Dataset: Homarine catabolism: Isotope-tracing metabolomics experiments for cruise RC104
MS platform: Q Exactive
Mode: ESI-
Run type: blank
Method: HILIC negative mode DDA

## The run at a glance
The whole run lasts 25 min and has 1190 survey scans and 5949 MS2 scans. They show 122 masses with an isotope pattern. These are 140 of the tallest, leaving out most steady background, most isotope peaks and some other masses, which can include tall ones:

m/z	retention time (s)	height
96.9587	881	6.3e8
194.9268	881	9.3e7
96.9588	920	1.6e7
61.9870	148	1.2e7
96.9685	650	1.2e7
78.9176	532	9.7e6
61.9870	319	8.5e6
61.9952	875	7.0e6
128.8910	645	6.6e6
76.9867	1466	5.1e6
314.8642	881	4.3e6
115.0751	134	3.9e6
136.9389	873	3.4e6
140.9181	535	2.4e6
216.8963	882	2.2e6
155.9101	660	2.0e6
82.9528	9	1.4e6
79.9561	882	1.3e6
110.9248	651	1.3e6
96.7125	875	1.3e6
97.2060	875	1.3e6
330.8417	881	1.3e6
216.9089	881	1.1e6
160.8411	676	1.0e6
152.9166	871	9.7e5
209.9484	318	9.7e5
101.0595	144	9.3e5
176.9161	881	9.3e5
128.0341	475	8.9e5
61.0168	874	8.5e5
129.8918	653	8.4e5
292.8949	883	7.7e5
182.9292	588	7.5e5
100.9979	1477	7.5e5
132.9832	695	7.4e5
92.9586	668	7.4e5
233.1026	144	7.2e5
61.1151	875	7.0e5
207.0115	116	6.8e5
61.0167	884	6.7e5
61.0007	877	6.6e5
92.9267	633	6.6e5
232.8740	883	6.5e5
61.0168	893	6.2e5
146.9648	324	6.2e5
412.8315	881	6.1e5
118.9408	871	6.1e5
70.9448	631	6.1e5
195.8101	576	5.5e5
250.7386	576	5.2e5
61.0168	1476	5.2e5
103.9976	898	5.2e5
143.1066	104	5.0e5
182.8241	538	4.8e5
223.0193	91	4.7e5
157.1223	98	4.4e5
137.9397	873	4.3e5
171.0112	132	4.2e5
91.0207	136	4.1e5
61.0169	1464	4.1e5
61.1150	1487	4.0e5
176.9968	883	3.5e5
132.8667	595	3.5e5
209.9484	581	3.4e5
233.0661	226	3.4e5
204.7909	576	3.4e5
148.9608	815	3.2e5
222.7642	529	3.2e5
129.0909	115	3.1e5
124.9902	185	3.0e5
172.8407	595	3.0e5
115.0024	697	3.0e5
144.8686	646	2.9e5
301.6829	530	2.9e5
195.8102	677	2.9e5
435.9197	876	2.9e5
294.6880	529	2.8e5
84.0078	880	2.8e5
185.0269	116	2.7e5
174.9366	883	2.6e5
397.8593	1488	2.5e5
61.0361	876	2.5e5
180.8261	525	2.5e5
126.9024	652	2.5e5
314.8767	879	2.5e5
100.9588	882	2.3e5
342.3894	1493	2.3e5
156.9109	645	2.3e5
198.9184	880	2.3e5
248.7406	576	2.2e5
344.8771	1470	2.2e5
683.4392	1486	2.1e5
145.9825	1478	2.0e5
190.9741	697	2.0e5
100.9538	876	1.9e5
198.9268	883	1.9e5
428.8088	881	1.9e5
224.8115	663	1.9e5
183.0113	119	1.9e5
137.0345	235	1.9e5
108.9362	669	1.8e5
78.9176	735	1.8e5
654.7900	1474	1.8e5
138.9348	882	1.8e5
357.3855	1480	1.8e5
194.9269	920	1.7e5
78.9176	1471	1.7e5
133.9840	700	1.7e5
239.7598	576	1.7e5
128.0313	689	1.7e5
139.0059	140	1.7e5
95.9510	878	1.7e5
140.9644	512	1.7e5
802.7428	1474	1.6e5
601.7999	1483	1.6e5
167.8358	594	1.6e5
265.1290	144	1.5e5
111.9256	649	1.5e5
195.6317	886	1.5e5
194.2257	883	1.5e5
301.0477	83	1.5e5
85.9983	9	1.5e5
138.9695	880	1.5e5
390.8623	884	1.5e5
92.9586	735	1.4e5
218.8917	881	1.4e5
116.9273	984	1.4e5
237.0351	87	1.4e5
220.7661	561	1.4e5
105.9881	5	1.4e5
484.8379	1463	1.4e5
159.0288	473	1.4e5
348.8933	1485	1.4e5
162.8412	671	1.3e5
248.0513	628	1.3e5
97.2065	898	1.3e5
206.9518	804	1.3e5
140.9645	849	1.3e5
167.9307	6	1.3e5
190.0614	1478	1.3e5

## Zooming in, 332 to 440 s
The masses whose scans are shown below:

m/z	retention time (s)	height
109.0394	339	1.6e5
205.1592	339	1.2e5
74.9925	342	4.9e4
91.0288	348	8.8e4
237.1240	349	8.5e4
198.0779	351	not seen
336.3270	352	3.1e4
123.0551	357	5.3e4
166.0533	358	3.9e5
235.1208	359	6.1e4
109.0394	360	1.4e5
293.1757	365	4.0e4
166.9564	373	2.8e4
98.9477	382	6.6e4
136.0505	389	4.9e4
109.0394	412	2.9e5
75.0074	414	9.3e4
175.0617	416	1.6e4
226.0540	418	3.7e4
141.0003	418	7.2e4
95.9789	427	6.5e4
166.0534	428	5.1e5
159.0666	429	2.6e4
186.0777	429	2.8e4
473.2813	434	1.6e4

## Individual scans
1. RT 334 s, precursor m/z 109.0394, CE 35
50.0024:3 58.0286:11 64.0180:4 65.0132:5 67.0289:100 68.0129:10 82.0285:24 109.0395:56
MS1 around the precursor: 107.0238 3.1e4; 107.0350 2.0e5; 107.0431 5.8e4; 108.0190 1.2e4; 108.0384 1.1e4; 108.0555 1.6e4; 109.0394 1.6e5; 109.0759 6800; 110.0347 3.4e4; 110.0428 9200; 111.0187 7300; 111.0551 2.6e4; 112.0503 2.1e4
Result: Neutral losses: HCN to 82.0285, C2H2O to 67.0289. No formula scored well. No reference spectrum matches.

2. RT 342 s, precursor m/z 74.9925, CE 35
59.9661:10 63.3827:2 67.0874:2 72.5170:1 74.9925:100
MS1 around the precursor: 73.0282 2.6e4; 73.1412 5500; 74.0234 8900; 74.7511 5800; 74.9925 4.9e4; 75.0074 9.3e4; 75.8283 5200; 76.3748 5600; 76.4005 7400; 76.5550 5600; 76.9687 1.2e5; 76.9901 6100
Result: Reads as inorganic or metal-containing ion. A better scan would help confirm this. The spectrum may be mixed.

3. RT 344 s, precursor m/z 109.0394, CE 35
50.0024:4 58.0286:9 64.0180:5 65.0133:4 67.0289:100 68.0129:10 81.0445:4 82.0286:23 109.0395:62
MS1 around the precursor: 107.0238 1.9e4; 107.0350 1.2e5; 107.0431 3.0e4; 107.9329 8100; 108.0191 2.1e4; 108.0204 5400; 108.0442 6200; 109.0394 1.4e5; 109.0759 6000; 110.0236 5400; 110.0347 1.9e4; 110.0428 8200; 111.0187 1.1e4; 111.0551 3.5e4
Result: Neutral losses: HCN to 82.0286, C2H2O to 67.0289. No formula scored well. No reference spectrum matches.

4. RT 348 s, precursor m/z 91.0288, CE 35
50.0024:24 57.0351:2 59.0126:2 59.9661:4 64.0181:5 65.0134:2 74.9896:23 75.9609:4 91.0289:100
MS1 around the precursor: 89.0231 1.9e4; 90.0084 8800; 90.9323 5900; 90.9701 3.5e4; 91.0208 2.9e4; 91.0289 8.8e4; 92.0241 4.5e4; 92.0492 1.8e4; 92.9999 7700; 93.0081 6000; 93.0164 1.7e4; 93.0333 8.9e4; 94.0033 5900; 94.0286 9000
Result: Neutral losses: HCN to 64.0181. No formula scored well. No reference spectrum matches.

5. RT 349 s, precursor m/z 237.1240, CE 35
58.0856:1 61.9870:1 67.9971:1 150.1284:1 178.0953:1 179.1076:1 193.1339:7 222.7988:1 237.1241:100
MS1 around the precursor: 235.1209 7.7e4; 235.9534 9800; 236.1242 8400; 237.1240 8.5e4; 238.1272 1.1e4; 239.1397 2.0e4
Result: Neutral losses: CO2 to 193.1339. Composition C12H17N2O3-; not identified further. A better scan would help confirm this.

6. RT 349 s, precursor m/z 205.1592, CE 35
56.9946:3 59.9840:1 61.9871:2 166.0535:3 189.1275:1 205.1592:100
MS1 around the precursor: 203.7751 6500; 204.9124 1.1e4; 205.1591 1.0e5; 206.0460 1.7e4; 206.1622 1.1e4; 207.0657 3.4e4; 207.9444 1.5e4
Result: Tentative composition C14H21O-.

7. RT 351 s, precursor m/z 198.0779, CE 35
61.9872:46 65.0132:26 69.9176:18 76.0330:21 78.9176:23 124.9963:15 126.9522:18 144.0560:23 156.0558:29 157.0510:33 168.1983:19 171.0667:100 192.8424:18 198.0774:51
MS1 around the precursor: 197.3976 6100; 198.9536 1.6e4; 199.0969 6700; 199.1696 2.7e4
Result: Neutral losses: HCN to 171.0667. By mass alone: 171.0667 C8H11O4-, 157.0510 C7H9O4-. No formula scored well. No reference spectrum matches.

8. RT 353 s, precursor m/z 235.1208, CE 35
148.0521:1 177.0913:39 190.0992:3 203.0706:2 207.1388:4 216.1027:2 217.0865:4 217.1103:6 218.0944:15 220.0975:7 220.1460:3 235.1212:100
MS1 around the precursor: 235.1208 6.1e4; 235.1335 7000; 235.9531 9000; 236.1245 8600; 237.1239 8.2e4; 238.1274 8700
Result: Neutral losses: NH3 to 218.0944, H2O to 217.1103. No formula scored well. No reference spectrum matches.

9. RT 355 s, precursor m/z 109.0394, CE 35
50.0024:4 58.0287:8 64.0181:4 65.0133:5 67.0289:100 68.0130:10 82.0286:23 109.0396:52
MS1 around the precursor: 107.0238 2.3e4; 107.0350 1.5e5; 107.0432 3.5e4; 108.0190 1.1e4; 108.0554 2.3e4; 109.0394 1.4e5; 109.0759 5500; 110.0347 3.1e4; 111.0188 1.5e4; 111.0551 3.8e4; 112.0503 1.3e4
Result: Neutral losses: HCN to 82.0286, C2H2O to 67.0289. No formula scored well. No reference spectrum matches.

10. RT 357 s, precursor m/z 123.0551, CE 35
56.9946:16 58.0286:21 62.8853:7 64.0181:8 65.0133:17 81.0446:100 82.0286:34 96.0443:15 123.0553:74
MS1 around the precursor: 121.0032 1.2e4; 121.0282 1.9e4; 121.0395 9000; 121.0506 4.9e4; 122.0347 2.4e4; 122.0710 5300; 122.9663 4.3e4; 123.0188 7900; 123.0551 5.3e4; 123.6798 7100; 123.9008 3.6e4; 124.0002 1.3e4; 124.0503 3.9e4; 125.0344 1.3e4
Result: Neutral losses: HCN to 96.0443, C2H2O to 81.0446. No formula scored well. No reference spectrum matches.

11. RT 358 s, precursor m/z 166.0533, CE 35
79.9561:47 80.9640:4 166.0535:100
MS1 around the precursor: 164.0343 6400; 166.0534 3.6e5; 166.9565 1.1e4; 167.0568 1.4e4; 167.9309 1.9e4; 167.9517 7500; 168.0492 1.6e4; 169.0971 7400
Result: Reads as inorganic or metal-containing ion. A better scan would help confirm this.

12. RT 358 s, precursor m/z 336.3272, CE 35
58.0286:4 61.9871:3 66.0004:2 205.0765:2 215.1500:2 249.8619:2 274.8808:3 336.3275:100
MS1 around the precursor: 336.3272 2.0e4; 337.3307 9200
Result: Tentative composition C22H42NO-. A better scan would help confirm this.

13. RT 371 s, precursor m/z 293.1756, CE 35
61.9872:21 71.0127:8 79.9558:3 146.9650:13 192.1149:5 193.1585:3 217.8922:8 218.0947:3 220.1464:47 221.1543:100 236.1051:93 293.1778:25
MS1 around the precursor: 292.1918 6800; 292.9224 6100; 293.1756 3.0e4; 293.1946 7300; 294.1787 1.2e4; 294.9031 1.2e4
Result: Composition C17H25O4-; not identified further. A better scan would help confirm this.

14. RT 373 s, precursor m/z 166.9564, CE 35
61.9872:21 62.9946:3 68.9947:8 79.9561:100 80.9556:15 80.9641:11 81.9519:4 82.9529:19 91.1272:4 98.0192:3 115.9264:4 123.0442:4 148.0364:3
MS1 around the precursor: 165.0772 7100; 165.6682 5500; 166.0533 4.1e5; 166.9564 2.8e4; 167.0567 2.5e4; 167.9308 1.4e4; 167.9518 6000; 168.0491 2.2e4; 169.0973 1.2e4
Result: Reads as inorganic or metal-containing ion.

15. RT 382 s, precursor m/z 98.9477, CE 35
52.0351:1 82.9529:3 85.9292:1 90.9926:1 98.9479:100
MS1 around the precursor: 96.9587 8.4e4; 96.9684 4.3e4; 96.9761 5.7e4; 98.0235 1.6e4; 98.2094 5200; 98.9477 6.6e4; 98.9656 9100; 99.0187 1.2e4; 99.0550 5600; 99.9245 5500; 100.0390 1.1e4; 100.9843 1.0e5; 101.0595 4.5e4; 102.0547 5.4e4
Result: Reads as inorganic or metal-containing ion.

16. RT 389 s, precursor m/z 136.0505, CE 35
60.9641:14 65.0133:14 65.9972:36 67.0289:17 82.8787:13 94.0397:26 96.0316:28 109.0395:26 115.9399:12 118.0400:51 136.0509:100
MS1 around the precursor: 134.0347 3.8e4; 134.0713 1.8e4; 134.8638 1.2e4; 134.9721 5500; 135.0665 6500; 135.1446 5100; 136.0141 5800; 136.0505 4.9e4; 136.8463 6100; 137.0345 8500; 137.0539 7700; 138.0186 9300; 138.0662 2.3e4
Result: Neutral losses: H2O to 118.0400, HCN to 109.0395, C2H2O to 94.0397. No formula scored well. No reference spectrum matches.

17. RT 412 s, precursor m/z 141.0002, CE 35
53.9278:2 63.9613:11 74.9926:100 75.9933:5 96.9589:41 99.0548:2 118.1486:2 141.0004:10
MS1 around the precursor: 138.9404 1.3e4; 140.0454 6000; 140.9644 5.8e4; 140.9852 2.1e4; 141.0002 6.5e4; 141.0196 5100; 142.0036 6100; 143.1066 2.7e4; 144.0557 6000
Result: Reads as inorganic or metal-containing ion. A better scan would help confirm this. The spectrum may be mixed.

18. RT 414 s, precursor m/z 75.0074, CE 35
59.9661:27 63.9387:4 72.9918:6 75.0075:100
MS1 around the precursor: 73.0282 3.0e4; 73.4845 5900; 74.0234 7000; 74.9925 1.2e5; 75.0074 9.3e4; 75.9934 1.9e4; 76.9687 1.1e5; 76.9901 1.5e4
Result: Reads as inorganic or metal-containing ion. A better scan would help confirm this. The spectrum may be mixed.

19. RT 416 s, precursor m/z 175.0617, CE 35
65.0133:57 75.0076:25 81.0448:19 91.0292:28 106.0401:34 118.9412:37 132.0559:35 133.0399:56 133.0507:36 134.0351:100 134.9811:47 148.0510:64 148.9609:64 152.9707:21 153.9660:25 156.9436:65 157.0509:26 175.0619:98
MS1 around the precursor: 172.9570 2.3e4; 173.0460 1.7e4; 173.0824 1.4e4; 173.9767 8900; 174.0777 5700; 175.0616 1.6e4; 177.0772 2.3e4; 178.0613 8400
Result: Neutral losses: H2O to 157.0509, C2H2O to 133.0507. Assigned ions: 157.0509 C7H9O4-, 133.0507 C5H9O4-. Tentative composition C7H11O5-. Much of the strong signal is not assigned to this ion.

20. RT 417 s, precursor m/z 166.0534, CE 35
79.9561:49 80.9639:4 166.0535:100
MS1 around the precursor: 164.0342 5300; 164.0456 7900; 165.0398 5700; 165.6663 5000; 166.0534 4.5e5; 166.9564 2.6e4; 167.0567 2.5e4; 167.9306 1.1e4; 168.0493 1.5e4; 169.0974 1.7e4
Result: Reads as inorganic or metal-containing ion. A better scan would help confirm this.

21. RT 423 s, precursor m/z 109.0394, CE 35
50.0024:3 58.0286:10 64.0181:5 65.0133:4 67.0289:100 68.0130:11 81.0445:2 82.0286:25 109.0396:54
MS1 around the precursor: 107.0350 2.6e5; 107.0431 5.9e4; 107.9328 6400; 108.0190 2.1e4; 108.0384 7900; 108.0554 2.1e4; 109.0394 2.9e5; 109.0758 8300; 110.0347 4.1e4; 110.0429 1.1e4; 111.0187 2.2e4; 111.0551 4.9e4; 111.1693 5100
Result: Neutral losses: HCN to 82.0286, C2H2O to 67.0289. No formula scored well. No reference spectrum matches.

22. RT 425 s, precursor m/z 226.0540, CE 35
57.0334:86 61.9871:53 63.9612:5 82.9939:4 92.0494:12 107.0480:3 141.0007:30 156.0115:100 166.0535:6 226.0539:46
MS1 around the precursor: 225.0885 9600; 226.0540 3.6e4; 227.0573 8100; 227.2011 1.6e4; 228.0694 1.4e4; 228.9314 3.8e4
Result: Tentative composition C10H12NO3S-.

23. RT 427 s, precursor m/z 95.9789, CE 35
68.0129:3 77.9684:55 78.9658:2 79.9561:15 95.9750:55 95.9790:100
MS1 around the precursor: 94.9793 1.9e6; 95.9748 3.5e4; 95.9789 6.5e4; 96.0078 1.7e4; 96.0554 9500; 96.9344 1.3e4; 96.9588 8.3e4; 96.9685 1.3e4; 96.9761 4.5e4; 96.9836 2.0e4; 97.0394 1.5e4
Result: Reads as inorganic or metal-containing ion. The spectrum may be mixed.

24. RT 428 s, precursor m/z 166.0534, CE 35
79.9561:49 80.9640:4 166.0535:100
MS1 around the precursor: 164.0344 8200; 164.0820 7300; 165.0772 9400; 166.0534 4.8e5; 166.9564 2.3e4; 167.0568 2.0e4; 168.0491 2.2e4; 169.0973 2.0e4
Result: Reads as inorganic or metal-containing ion. A better scan would help confirm this.

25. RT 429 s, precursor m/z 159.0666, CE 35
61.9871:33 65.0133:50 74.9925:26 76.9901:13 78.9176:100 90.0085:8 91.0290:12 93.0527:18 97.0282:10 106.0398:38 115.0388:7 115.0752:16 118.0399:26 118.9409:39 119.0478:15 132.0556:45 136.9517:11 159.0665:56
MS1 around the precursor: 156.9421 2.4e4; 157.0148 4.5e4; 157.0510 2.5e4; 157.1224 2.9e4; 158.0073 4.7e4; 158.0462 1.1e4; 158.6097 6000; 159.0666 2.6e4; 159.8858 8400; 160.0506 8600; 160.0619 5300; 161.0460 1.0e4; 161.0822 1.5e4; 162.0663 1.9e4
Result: Tentative composition C7H11O4-. A better scan would help confirm this. Much of the strong signal is not assigned to this ion.

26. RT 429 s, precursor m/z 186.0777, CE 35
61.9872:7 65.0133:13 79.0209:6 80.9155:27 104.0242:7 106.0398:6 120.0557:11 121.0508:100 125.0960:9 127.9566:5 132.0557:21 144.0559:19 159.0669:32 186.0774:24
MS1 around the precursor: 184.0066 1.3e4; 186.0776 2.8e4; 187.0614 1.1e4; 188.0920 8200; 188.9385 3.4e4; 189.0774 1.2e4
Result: Neutral losses: HCN to 159.0669. Tentative composition C9H8N5-. A better scan would help confirm this.

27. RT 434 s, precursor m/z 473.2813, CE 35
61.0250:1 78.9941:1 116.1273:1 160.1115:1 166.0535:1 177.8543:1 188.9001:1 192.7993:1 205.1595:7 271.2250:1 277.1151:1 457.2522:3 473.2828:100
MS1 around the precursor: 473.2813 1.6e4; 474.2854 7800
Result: Tentative composition C28H42O4P-. A better scan would help confirm this.

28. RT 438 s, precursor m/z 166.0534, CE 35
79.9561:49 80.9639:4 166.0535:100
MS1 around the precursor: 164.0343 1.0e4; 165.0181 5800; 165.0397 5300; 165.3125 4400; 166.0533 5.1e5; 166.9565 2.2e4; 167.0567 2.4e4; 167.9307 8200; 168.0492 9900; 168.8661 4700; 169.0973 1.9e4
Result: Reads as inorganic or metal-containing ion. A better scan would help confirm this.

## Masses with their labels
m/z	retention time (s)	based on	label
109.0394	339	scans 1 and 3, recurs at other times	unknown (perhaps background, or a peak's tail)
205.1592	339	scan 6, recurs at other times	tentatively C14H21O- (perhaps background, or a peak's tail)
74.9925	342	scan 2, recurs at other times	probably an inorganic or metal-containing ion (perhaps background, or a peak's tail)
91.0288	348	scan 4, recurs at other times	unknown (perhaps background, or a peak's tail)
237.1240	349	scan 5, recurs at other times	probably C12H17N2O3- (perhaps background, or a peak's tail)
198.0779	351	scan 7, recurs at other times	unknown (perhaps background, or a peak's tail)
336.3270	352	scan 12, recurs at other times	tentatively C22H42NO- (perhaps background, or a peak's tail)
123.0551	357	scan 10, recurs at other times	unknown (perhaps background, or a peak's tail)
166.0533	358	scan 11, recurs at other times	probably an inorganic or metal-containing ion (perhaps background, or a peak's tail)
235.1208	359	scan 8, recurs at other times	unknown (perhaps background, or a peak's tail)
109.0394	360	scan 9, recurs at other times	unknown (perhaps background, or a peak's tail)
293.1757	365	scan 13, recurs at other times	probably C17H25O4- (perhaps background, or a peak's tail)
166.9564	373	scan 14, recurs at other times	probably an inorganic or metal-containing ion (perhaps background, or a peak's tail)
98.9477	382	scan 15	probably an inorganic or metal-containing ion
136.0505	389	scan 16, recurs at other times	unknown (perhaps background, or a peak's tail)
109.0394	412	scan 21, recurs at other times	unknown (perhaps background, or a peak's tail)
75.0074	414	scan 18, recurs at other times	probably an inorganic or metal-containing ion (perhaps background, or a peak's tail)
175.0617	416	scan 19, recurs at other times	tentatively C7H11O5- (the spectrum may be mixed) (perhaps background, or a peak's tail)
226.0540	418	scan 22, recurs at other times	tentatively C10H12NO3S- (perhaps background, or a peak's tail)
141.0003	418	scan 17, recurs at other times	probably an inorganic or metal-containing ion (perhaps background, or a peak's tail)
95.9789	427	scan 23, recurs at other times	probably an inorganic or metal-containing ion (perhaps background, or a peak's tail)
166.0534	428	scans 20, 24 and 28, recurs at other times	probably an inorganic or metal-containing ion (perhaps background, or a peak's tail)
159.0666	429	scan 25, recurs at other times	tentatively C7H11O4- (the spectrum may be mixed) (perhaps background, or a peak's tail)
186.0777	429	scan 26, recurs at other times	tentatively C9H8N5- (perhaps background, or a peak's tail)
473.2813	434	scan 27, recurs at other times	tentatively C28H42O4P- (perhaps background, or a peak's tail)